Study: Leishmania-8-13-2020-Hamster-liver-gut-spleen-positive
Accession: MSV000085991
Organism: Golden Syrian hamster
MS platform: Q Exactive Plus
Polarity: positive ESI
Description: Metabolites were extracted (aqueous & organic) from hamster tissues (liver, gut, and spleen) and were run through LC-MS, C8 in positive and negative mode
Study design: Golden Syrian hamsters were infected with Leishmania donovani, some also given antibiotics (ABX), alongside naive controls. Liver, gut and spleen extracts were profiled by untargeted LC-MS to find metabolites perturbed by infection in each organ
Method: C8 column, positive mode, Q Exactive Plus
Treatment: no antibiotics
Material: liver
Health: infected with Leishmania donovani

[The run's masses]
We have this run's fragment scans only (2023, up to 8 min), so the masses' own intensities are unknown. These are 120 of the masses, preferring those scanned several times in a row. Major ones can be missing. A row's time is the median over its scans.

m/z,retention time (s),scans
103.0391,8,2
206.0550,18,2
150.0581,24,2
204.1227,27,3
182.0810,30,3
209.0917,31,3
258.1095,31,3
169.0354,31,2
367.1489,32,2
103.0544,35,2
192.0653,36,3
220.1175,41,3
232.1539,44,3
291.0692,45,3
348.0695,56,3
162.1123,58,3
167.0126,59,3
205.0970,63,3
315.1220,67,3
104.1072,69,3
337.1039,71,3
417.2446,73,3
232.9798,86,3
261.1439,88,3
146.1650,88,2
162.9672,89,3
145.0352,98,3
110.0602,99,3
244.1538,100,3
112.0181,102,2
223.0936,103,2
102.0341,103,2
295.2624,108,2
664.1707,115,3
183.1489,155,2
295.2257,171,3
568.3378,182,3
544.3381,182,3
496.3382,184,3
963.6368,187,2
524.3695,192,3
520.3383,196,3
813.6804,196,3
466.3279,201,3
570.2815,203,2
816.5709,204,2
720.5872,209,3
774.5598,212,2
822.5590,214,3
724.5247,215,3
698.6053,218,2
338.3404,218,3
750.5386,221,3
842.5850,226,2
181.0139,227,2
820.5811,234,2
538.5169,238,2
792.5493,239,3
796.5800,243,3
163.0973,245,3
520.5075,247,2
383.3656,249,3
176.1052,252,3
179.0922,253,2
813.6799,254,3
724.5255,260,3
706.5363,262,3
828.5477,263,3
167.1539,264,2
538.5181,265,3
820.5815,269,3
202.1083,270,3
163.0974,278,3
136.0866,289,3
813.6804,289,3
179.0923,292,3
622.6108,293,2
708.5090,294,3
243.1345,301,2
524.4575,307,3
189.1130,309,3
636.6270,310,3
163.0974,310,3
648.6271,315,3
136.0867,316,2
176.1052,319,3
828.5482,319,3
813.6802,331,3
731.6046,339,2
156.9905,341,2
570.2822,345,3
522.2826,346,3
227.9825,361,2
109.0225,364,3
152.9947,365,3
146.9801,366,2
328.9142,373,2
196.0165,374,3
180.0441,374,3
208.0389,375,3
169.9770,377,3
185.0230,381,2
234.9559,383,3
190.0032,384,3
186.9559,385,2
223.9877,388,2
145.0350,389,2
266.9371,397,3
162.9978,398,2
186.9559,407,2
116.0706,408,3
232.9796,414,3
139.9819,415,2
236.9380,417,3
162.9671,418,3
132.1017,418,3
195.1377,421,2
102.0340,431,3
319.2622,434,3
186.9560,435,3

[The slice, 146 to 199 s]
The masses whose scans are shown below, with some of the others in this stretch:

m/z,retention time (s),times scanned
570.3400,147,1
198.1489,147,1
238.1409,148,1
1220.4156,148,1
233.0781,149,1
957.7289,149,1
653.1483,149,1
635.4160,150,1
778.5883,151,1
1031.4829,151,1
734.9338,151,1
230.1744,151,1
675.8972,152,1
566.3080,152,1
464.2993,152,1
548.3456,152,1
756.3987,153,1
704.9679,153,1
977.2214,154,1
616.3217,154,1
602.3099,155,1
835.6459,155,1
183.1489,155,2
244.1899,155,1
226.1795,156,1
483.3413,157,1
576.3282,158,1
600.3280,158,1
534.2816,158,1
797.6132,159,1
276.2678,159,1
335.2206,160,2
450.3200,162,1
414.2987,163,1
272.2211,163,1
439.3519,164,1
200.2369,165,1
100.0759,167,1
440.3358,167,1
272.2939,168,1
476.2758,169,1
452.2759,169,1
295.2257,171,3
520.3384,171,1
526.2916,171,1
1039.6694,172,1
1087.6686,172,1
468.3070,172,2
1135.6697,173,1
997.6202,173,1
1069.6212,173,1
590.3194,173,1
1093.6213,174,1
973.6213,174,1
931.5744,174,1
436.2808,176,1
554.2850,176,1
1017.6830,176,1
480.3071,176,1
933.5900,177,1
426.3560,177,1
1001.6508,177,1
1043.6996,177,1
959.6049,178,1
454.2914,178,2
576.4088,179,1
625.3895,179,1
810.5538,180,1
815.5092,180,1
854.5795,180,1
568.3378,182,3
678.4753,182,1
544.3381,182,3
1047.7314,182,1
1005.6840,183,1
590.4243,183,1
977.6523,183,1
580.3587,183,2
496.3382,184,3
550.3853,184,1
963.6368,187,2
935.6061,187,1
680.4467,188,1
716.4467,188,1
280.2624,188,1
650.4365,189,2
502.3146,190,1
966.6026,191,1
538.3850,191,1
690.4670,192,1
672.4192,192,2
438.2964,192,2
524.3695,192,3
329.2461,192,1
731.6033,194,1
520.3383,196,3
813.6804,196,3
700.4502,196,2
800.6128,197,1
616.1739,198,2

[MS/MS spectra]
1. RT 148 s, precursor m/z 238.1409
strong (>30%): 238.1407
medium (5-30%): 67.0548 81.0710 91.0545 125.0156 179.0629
Composition C11H21NNaO3+; not identified further. This ion alone may not settle the call.

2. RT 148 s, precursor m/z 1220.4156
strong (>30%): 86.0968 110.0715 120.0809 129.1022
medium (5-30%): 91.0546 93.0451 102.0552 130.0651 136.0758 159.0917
Fragments with one fitting formula: 159.0917 C10H11N2+, 130.0651 C9H8N+, 120.0809 C8H10N+, 110.0715 C5H8N3+, 102.0552 C4H8NO2+, 93.0451 C5H5N2+, 91.0546 C7H7+, 86.0968 C5H12N+. Possible markers: 120.0809 (phenylalanine immonium), 110.0715 (histidine immonium), 86.0968 (leucine or isoleucine immonium).

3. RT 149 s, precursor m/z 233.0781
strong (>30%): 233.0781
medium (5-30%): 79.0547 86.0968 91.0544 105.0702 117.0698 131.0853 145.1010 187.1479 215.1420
Fragments with one fitting formula: 131.0853 C10H11+, 117.0698 C9H9+, 105.0702 C8H9+, 91.0544 C7H7+, 79.0547 C6H7+. Possible markers: 91.0544 (benzyl or tropylium).

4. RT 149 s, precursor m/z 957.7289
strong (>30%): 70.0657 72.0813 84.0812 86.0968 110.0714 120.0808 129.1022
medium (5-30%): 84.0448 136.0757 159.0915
Fragments with one fitting formula: 159.0915 C10H11N2+, 120.0808 C8H10N+, 110.0714 C5H8N3+, 86.0968 C5H12N+, 84.0812 C5H10N+, 84.0448 C4H6NO+, 72.0813 C4H10N+, 70.0657 C4H8N+. Possible markers: 120.0808 (phenylalanine immonium), 110.0714 (histidine immonium), 86.0968 (leucine or isoleucine immonium).

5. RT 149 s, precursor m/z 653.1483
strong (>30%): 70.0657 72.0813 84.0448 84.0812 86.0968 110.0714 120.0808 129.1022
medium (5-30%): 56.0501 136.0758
Fragments with one fitting formula: 120.0808 C8H10N+, 110.0714 C5H8N3+, 86.0968 C5H12N+, 84.0812 C5H10N+, 84.0448 C4H6NO+, 72.0813 C4H10N+, 70.0657 C4H8N+, 56.0501 C3H6N+. Possible markers: 120.0808 (phenylalanine immonium), 110.0714 (histidine immonium), 84.0812 (lysine or pipecolate immonium).

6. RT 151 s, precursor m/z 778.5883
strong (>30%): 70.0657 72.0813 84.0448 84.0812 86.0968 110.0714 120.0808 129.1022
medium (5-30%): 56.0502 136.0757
Fragments with one fitting formula: 120.0808 C8H10N+, 110.0714 C5H8N3+, 86.0968 C5H12N+, 84.0812 C5H10N+, 84.0448 C4H6NO+, 72.0813 C4H10N+, 70.0657 C4H8N+, 56.0502 C3H6N+. Possible markers: 120.0808 (phenylalanine immonium), 110.0714 (histidine immonium), 86.0968 (leucine or isoleucine immonium).

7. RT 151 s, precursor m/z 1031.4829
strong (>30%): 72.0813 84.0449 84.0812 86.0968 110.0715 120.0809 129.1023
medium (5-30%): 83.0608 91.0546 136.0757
Fragments with one fitting formula: 120.0809 C8H10N+, 110.0715 C5H8N3+, 91.0546 C7H7+, 86.0968 C5H12N+, 84.0812 C5H10N+, 84.0449 C4H6NO+, 83.0608 C4H7N2+, 72.0813 C4H10N+. Possible markers: 120.0809 (phenylalanine immonium), 110.0715 (histidine immonium), 86.0968 (leucine or isoleucine immonium).

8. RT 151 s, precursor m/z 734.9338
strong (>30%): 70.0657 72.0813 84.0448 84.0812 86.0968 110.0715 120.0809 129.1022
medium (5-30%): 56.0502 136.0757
Fragments with one fitting formula: 120.0809 C8H10N+, 110.0715 C5H8N3+, 86.0968 C5H12N+, 84.0812 C5H10N+, 84.0448 C4H6NO+, 72.0813 C4H10N+, 70.0657 C4H8N+, 56.0502 C3H6N+. Possible markers: 120.0809 (phenylalanine immonium), 110.0715 (histidine immonium), 86.0968 (leucine or isoleucine immonium).

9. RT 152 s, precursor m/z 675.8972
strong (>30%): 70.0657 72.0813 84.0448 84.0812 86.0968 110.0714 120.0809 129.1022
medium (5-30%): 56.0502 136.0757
Fragments with one fitting formula: 120.0809 C8H10N+, 110.0714 C5H8N3+, 86.0968 C5H12N+, 84.0812 C5H10N+, 84.0448 C4H6NO+, 72.0813 C4H10N+, 70.0657 C4H8N+, 56.0502 C3H6N+. Possible markers: 120.0809 (phenylalanine immonium), 110.0714 (histidine immonium), 86.0968 (leucine or isoleucine immonium).

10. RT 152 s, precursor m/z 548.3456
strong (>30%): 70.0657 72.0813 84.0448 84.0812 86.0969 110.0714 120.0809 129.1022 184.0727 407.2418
Fragments with one fitting formula: 120.0809 C8H10N+, 110.0714 C5H8N3+, 86.0969 C5H12N+, 84.0812 C5H10N+, 84.0448 C4H6NO+, 72.0813 C4H10N+, 70.0657 C4H8N+. Possible markers: 120.0809 (phenylalanine immonium), 110.0714 (histidine immonium), 84.0812 (lysine or pipecolate immonium).

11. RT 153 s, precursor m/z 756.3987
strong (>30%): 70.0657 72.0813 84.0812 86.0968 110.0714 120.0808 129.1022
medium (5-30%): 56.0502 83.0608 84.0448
Fragments with one fitting formula: 120.0808 C8H10N+, 110.0714 C5H8N3+, 86.0968 C5H12N+, 84.0812 C5H10N+, 84.0448 C4H6NO+, 83.0608 C4H7N2+, 72.0813 C4H10N+, 70.0657 C4H8N+, 56.0502 C3H6N+. Possible markers: 120.0808 (phenylalanine immonium), 110.0714 (histidine immonium), 86.0968 (leucine or isoleucine immonium).

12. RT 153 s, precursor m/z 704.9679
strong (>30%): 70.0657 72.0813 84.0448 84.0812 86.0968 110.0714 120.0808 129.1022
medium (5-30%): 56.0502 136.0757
Fragments with one fitting formula: 120.0808 C8H10N+, 110.0714 C5H8N3+, 86.0968 C5H12N+, 84.0812 C5H10N+, 84.0448 C4H6NO+, 72.0813 C4H10N+, 70.0657 C4H8N+, 56.0502 C3H6N+. Possible markers: 120.0808 (phenylalanine immonium), 110.0714 (histidine immonium), 84.0812 (lysine or pipecolate immonium).

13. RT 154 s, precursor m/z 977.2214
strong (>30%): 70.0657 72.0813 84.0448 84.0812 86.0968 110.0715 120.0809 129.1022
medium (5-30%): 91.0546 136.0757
Fragments with one fitting formula: 120.0809 C8H10N+, 110.0715 C5H8N3+, 91.0546 C7H7+, 86.0968 C5H12N+, 84.0812 C5H10N+, 84.0448 C4H6NO+, 72.0813 C4H10N+, 70.0657 C4H8N+. Possible markers: 120.0809 (phenylalanine immonium), 110.0715 (histidine immonium), 86.0968 (leucine or isoleucine immonium).

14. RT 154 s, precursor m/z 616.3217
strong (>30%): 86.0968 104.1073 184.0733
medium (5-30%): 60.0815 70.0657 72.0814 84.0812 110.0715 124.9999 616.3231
A weak lead: LPC 22:6;O3, C30H50NO10P, [M+H]+.
Assigned peaks:
- 60.0815 = C3H10N+
- 70.0657 = C4H8N+
- 72.0814 = C4H10N+
- 84.0812 = C5H10N+
- 86.0968 = C5H12N+
- 104.1073 = C5H14NO+
- 124.9999 = C2H6O4P+
- 184.0733 = C5H15NO4P+
- 616.3231 = precursor

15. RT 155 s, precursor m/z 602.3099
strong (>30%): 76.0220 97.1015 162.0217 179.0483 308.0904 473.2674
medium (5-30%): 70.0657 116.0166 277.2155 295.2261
C28H48N3O9S+; most likely C28H47N3O9S as [M+H]+. No structure assigned. Class: Carboxylic acids and derivatives.
Assigned peaks:
- 70.0657 = C4H8N+
- 76.0220 = C2H6NS+
- 97.1015 = C7H13+
- 116.0166 = C4H6NOS+

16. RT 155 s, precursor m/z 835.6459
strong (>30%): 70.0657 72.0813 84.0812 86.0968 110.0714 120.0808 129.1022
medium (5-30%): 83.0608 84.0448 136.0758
Fragments with one fitting formula: 120.0808 C8H10N+, 110.0714 C5H8N3+, 86.0968 C5H12N+, 84.0812 C5H10N+, 84.0448 C4H6NO+, 83.0608 C4H7N2+, 72.0813 C4H10N+, 70.0657 C4H8N+. Possible markers: 120.0808 (phenylalanine immonium), 110.0714 (histidine immonium), 86.0968 (leucine or isoleucine immonium).

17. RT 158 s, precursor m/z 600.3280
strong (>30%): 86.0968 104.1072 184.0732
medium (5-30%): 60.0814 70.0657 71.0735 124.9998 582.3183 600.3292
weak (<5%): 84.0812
C30H51NO9P+; most likely C30H50NO9P as [M+H]+. No structure assigned. Class: Glycerophospholipids.
Assigned peaks:
- 60.0814 = C3H10N+
- 70.0657 = C4H8N+
- 84.0812 = C5H10N+
- 86.0968 = C5H12N+
- 104.1072 = C5H14NO+
- 124.9998 = C2H6O4P+
- 184.0732 = C5H15NO4P+
- 582.3183 = C30H49NO8P+ (loss of H2O)
- 600.3292 = precursor

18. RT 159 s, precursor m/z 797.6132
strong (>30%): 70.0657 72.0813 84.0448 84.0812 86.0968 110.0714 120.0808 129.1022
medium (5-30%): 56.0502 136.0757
Fragments with one fitting formula: 120.0808 C8H10N+, 110.0714 C5H8N3+, 86.0968 C5H12N+, 84.0812 C5H10N+, 84.0448 C4H6NO+, 72.0813 C4H10N+, 70.0657 C4H8N+, 56.0502 C3H6N+. Possible markers: 120.0808 (phenylalanine immonium), 110.0714 (histidine immonium), 84.0812 (lysine or pipecolate immonium).

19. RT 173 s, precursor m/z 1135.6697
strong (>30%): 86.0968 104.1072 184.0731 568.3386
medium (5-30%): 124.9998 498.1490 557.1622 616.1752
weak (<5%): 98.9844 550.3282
Tentative composition C60H101N2O14P2+. Class: Glycerophospholipids.
Assigned peaks:
- 86.0968 = C5H12N+
- 98.9844 = H4O4P+
- 104.1072 = C5H14NO+
- 124.9998 = C2H6O4P+
- 184.0731 = C5H15NO4P+

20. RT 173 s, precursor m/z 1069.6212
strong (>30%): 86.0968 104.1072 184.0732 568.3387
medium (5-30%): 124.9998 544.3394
Fragments with one fitting formula: 104.1072 C5H14NO+, 86.0968 C5H12N+. Possible markers: 104.1072 (choline).

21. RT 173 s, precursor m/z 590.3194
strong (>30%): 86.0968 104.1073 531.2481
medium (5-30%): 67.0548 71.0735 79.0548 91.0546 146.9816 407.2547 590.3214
A weak lead: LPC 22:6, C30H50NO7P, [M+Na]+.
Assigned peaks:
- 67.0548 = C5H7+
- 79.0548 = C6H7+
- 86.0968 = C5H12N+
- 91.0546 = C7H7+
- 104.1073 = C5H14NO+
- 146.9816 = C2H5NaO4P+
- 531.2481 = C27H41NaO7P+ (loss of C3H9N)
- 590.3214 = precursor

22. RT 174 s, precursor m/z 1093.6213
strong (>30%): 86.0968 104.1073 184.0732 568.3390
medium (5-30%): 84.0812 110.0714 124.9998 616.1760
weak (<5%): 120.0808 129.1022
Fragments with one fitting formula: 110.0714 C5H8N3+, 104.1073 C5H14NO+, 86.0968 C5H12N+, 84.0812 C5H10N+. Possible markers: 104.1073 (choline).

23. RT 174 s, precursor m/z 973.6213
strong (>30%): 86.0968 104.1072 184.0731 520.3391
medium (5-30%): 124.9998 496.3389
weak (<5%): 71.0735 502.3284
Fragments with one fitting formula: 104.1072 C5H14NO+, 86.0968 C5H12N+. Possible markers: 104.1072 (choline).

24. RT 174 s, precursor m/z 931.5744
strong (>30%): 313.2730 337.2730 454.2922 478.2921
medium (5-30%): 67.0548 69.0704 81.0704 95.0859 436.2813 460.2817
A weak lead: LPE 17:1, C22H44NO7P, [2M+H]+. This ion alone may not settle the call.
Assigned peaks:
- 67.0548 = C5H7+
- 69.0704 = C5H9+
- 81.0704 = C6H9+
- 95.0859 = C7H11+
- 313.2730 = C19H37O3+
- 337.2730 = C21H37O3+
- 436.2813 = C21H43NO6P+
- 460.2817 = C23H43NO6P+

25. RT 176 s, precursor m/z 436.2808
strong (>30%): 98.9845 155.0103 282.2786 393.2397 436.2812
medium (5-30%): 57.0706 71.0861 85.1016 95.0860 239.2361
Probably LPE 16:0, C21H44NO7P, as [M+H-H2O]+.
Assigned peaks:
- 57.0706 = C4H9+
- 71.0861 = C5H11+
- 85.1016 = C6H13+
- 95.0860 = C7H11+
- 98.9845 = H4O4P+
- 155.0103 = C3H8O5P+
- 282.2786 = C18H36NO+
- 393.2397 = C19H38O6P+ (loss of C2H5N)
- 436.2812 = precursor

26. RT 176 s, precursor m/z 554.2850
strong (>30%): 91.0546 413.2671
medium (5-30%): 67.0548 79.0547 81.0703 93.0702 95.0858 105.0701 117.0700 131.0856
Mass differences fit C2H8NO4P to 413.2671. Fragments with one fitting formula: 131.0856 C10H11+, 117.0700 C9H9+, 105.0701 C8H9+, 95.0858 C7H11+, 93.0702 C7H9+, 91.0546 C7H7+, 81.0703 C6H9+, 79.0547 C6H7+, 67.0548 C5H7+. Possible markers: 91.0546 (benzyl or tropylium). Formula candidates: C28H45NO8P+ 0.20; C30H40N3O7+ 0.09. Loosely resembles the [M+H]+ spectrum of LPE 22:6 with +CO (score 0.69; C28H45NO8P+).

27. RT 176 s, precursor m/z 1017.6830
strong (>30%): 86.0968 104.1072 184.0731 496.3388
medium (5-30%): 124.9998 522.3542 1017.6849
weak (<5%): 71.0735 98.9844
Fragments with one fitting formula: 104.1072 C5H14NO+, 86.0968 C5H12N+. Possible markers: 104.1072 (choline).

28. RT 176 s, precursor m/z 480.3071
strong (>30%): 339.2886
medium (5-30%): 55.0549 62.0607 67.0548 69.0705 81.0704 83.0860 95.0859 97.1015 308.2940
Lipid: LPE 18:1 (C23H46NO7P, [M+H]+).
Assigned peaks:
- 55.0549 = C4H7+
- 62.0607 = C2H8NO+
- 67.0548 = C5H7+
- 69.0705 = C5H9+
- 81.0704 = C6H9+
- 83.0860 = C6H11+
- 95.0859 = C7H11+
- 97.1015 = C7H13+
- 308.2940 = C20H38NO+
- 339.2886 = C21H39O3+

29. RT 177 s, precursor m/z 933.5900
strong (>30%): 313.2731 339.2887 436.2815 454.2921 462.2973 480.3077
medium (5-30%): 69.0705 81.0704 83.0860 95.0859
Fragments with one fitting formula: 95.0859 C7H11+, 83.0860 C6H11+, 81.0704 C6H9+, 69.0705 C5H9+.

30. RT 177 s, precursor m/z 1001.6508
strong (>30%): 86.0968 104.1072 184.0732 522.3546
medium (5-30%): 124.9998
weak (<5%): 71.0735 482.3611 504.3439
Fragments with one fitting formula: 104.1072 C5H14NO+, 86.0968 C5H12N+. Possible markers: 104.1072 (choline).

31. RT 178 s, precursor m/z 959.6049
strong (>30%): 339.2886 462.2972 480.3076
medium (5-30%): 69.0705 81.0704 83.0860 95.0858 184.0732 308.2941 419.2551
Comes out with scan 28, and together they fit one molecule, C23H46NO7P, as [M+H]+ there and [2M+H]+ here. So this ion is probably C46H93N2O14P2+.
Assigned peaks:
- 69.0705 = C5H9+
- 81.0704 = C6H9+
- 83.0860 = C6H11+
- 95.0858 = C7H11+
- 184.0732 = C5H15NO4P+
- 308.2941 = C20H38NO+
- 339.2886 = C21H39O3+
- 462.2972 = C23H45NO6P+

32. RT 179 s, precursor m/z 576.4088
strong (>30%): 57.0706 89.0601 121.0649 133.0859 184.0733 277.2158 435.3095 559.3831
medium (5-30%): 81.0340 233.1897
Mass differences fit NH3 to 559.3831. Fragments with one fitting formula: 89.0601 C4H9O2+, 81.0340 C5H5O+, 57.0706 C4H9+. Possible markers: 89.0601 (polyethylene glycol unit).

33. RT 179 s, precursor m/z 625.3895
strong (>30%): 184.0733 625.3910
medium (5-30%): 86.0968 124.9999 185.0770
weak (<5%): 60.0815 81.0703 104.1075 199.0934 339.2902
Fragments with one fitting formula: 104.1075 C5H14NO+, 86.0968 C5H12N+, 81.0703 C6H9+, 60.0815 C3H10N+.

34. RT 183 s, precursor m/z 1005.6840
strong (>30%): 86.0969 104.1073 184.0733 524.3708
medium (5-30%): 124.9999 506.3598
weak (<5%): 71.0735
Fragments with one fitting formula: 104.1073 C5H14NO+, 86.0969 C5H12N+. Possible markers: 104.1073 (choline).

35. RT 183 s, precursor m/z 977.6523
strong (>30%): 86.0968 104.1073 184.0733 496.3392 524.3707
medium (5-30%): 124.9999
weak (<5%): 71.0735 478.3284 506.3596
Fragments with one fitting formula: 104.1073 C5H14NO+, 86.0968 C5H12N+. Possible markers: 104.1073 (choline).

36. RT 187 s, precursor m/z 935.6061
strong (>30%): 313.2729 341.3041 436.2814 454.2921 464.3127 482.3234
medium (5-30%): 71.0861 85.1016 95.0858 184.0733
A weak lead: LPE 17:0, C22H46NO7P, [2M+H]+. This ion alone may not settle the call.
Assigned peaks:
- 71.0861 = C5H11+
- 85.1016 = C6H13+
- 95.0858 = C7H11+
- 184.0733 = C5H15NO4P+
- 313.2729 = C19H37O3+
- 341.3041 = C21H41O3+
- 436.2814 = C21H43NO6P+
- 464.3127 = C23H47NO6P+

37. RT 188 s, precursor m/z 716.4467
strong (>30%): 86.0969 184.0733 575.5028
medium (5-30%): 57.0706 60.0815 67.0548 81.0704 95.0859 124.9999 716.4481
Tentative composition C35H68NNaO10P+. This ion alone may not settle the call.
Assigned peaks:
- 57.0706 = C4H9+
- 60.0815 = C3H10N+
- 67.0548 = C5H7+
- 81.0704 = C6H9+
- 86.0969 = C5H12N+
- 95.0859 = C7H11+
- 716.4481 = precursor

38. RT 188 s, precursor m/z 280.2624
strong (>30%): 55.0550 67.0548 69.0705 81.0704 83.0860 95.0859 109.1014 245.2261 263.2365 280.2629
A weak lead: FA 18:2 amide, C18H33NO, [M+H]+.
Assigned peaks:
- 55.0550 = C4H7+
- 67.0548 = C5H7+
- 69.0705 = C5H9+
- 81.0704 = C6H9+
- 83.0860 = C6H11+
- 95.0859 = C7H11+
- 109.1014 = C8H13+
- 245.2261 = C18H29+ (loss of H2O + NH3)
- 263.2365 = C18H31O+ (loss of NH3)
- 280.2629 = precursor

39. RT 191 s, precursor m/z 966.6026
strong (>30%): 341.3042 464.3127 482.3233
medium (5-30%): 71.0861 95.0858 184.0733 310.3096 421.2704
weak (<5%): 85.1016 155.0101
Fragments with one fitting formula: 95.0858 C7H11+, 71.0861 C5H11+.

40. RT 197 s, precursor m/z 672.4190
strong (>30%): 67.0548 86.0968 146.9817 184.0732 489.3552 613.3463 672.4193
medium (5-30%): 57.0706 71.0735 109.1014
Composition C33H64NNaO9P+; not identified further. Class: Glycerophospholipids.
Assigned peaks:
- 57.0706 = C4H9+
- 67.0548 = C5H7+
- 86.0968 = C5H12N+
- 109.1014 = C8H13+
- 146.9817 = C2H5NaO4P+
- 489.3552 = C28H50NaO5+
- 613.3463 = C30H55NaO9P+ (loss of C3H9N)
- 672.4193 = precursor

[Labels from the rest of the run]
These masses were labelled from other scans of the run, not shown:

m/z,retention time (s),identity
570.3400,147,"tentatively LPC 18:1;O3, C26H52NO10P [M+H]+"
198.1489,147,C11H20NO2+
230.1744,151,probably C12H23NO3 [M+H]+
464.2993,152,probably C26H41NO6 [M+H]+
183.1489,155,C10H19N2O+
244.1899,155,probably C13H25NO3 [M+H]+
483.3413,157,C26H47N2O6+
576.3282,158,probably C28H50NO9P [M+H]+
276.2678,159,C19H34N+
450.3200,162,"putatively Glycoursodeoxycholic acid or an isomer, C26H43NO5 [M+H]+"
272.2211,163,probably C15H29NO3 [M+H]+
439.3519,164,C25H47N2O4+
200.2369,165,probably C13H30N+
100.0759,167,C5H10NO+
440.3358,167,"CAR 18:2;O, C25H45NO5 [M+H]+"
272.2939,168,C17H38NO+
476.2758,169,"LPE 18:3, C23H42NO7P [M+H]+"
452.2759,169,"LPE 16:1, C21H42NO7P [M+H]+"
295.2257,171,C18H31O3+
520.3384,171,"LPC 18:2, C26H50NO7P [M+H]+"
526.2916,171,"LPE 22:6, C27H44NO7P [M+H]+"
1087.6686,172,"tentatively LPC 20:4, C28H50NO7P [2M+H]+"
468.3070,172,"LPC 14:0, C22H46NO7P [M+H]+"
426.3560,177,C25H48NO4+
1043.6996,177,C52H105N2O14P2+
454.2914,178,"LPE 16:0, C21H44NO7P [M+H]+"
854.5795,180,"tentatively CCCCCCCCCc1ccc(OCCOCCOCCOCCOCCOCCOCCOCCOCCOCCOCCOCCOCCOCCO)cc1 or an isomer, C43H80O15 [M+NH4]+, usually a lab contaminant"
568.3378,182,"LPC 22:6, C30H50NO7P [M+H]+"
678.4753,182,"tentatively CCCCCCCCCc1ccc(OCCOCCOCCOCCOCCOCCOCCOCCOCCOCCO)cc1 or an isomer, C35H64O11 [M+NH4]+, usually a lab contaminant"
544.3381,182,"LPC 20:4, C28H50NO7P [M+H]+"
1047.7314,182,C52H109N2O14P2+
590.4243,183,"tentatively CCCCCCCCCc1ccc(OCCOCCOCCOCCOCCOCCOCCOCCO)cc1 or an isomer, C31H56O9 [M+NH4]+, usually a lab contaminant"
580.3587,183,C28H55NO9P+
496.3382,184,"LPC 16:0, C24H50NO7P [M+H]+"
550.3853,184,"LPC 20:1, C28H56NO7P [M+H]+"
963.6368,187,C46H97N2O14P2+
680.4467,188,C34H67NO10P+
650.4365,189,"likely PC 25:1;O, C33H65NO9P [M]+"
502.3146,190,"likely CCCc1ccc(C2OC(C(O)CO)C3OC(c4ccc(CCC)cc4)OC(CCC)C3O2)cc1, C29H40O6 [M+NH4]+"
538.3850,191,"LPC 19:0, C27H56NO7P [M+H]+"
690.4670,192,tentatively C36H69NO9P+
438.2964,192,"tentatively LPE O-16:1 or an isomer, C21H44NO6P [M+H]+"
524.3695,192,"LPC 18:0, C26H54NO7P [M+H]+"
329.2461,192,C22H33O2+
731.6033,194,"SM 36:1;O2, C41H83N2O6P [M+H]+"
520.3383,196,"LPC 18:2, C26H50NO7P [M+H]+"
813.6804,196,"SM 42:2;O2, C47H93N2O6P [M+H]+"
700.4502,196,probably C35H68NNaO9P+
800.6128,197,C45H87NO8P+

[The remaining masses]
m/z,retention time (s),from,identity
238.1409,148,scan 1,probably C11H21NNaO3+
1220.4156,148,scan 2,unknown
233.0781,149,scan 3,unknown
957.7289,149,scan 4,unknown
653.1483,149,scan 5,unknown
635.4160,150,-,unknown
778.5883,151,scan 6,unknown
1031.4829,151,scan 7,unknown
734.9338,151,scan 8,unknown
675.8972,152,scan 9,unknown
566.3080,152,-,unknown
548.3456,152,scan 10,unknown
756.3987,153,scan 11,unknown
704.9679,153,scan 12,unknown
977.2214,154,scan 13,unknown
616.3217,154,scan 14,"tentatively LPC 22:6;O3, C30H50NO10P [M+H]+"
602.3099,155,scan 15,probably C28H47N3O9S [M+H]+
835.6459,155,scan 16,unknown
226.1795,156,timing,probably [M+H-H2O]+ of the molecule that gives 244.1899 (C13H25NO3)
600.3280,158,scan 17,probably C30H50NO9P [M+H]+
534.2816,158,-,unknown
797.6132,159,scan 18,unknown
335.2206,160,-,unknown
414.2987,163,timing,probably [M+H-2H2O]+ of the molecule that gives 450.3200 (putatively Glycoursodeoxycholic acid or an isomer)
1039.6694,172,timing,probably [2M+H]+ of the molecule that gives 520.3384 (LPC 18:2)
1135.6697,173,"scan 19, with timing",probably [2M+H]+ of the molecule that gives 590.3194 (tentatively LPC 22:6)
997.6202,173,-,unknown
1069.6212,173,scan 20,unknown
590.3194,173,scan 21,"tentatively LPC 22:6, C30H50NO7P [M+Na]+"
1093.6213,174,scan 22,unknown
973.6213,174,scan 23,unknown
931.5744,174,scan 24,"tentatively LPE 17:1, C22H44NO7P [2M+H]+, often an added standard"
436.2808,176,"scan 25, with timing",probably [M+H-H2O]+ of the molecule that gives 454.2914 (LPE 16:0)
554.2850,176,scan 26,unknown
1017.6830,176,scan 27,unknown
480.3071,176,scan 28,"LPE 18:1, C23H46NO7P [M+H]+"
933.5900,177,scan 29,unknown
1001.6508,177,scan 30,unknown
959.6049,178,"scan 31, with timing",probably [2M+H]+ of the molecule that gives 480.3071 (LPE 18:1)
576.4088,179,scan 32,unknown
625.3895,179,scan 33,unknown
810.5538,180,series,"probably an ethoxylated polymer, in a series with steps of C2H4O"
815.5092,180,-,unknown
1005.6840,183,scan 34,unknown
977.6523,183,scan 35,unknown
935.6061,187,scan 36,"tentatively LPE 17:0, C22H46NO7P [2M+H]+"
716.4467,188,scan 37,tentatively C35H68NNaO10P+
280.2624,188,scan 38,"tentatively FA 18:2 amide, C18H33NO [M+H]+"
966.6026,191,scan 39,unknown
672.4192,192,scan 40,C33H64NNaO9P+
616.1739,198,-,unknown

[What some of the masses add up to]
- At 155 s, 2 masses probably come from one molecule, C13H25NO3: 244.1899 [M+H]+ and 226.1795 [M+H-H2O]+.
- At 162 s, 2 masses probably come from one molecule, putatively Glycoursodeoxycholic acid or an isomer (C26H43NO5): 450.3200 [M+H]+ and 414.2987 [M+H-2H2O]+.
- At 171 s, 2 masses probably come from one molecule, LPC 18:2 (C26H50NO7P): 520.3384 [M+H]+ and 1039.6694 [2M+H]+.
- At 173 s, 2 masses probably come from one molecule, tentatively LPC 22:6 (C30H50NO7P): 590.3194 [M+Na]+ and 1135.6697 [2M+H]+.
- At 176 s, 2 masses probably come from one molecule, LPE 18:1 (C23H46NO7P): 480.3071 [M+H]+ and 959.6049 [2M+H]+.
- At 178 s, 2 masses probably come from one molecule, LPE 16:0 (C21H44NO7P): 454.2914 [M+H]+ and 436.2808 [M+H-H2O]+.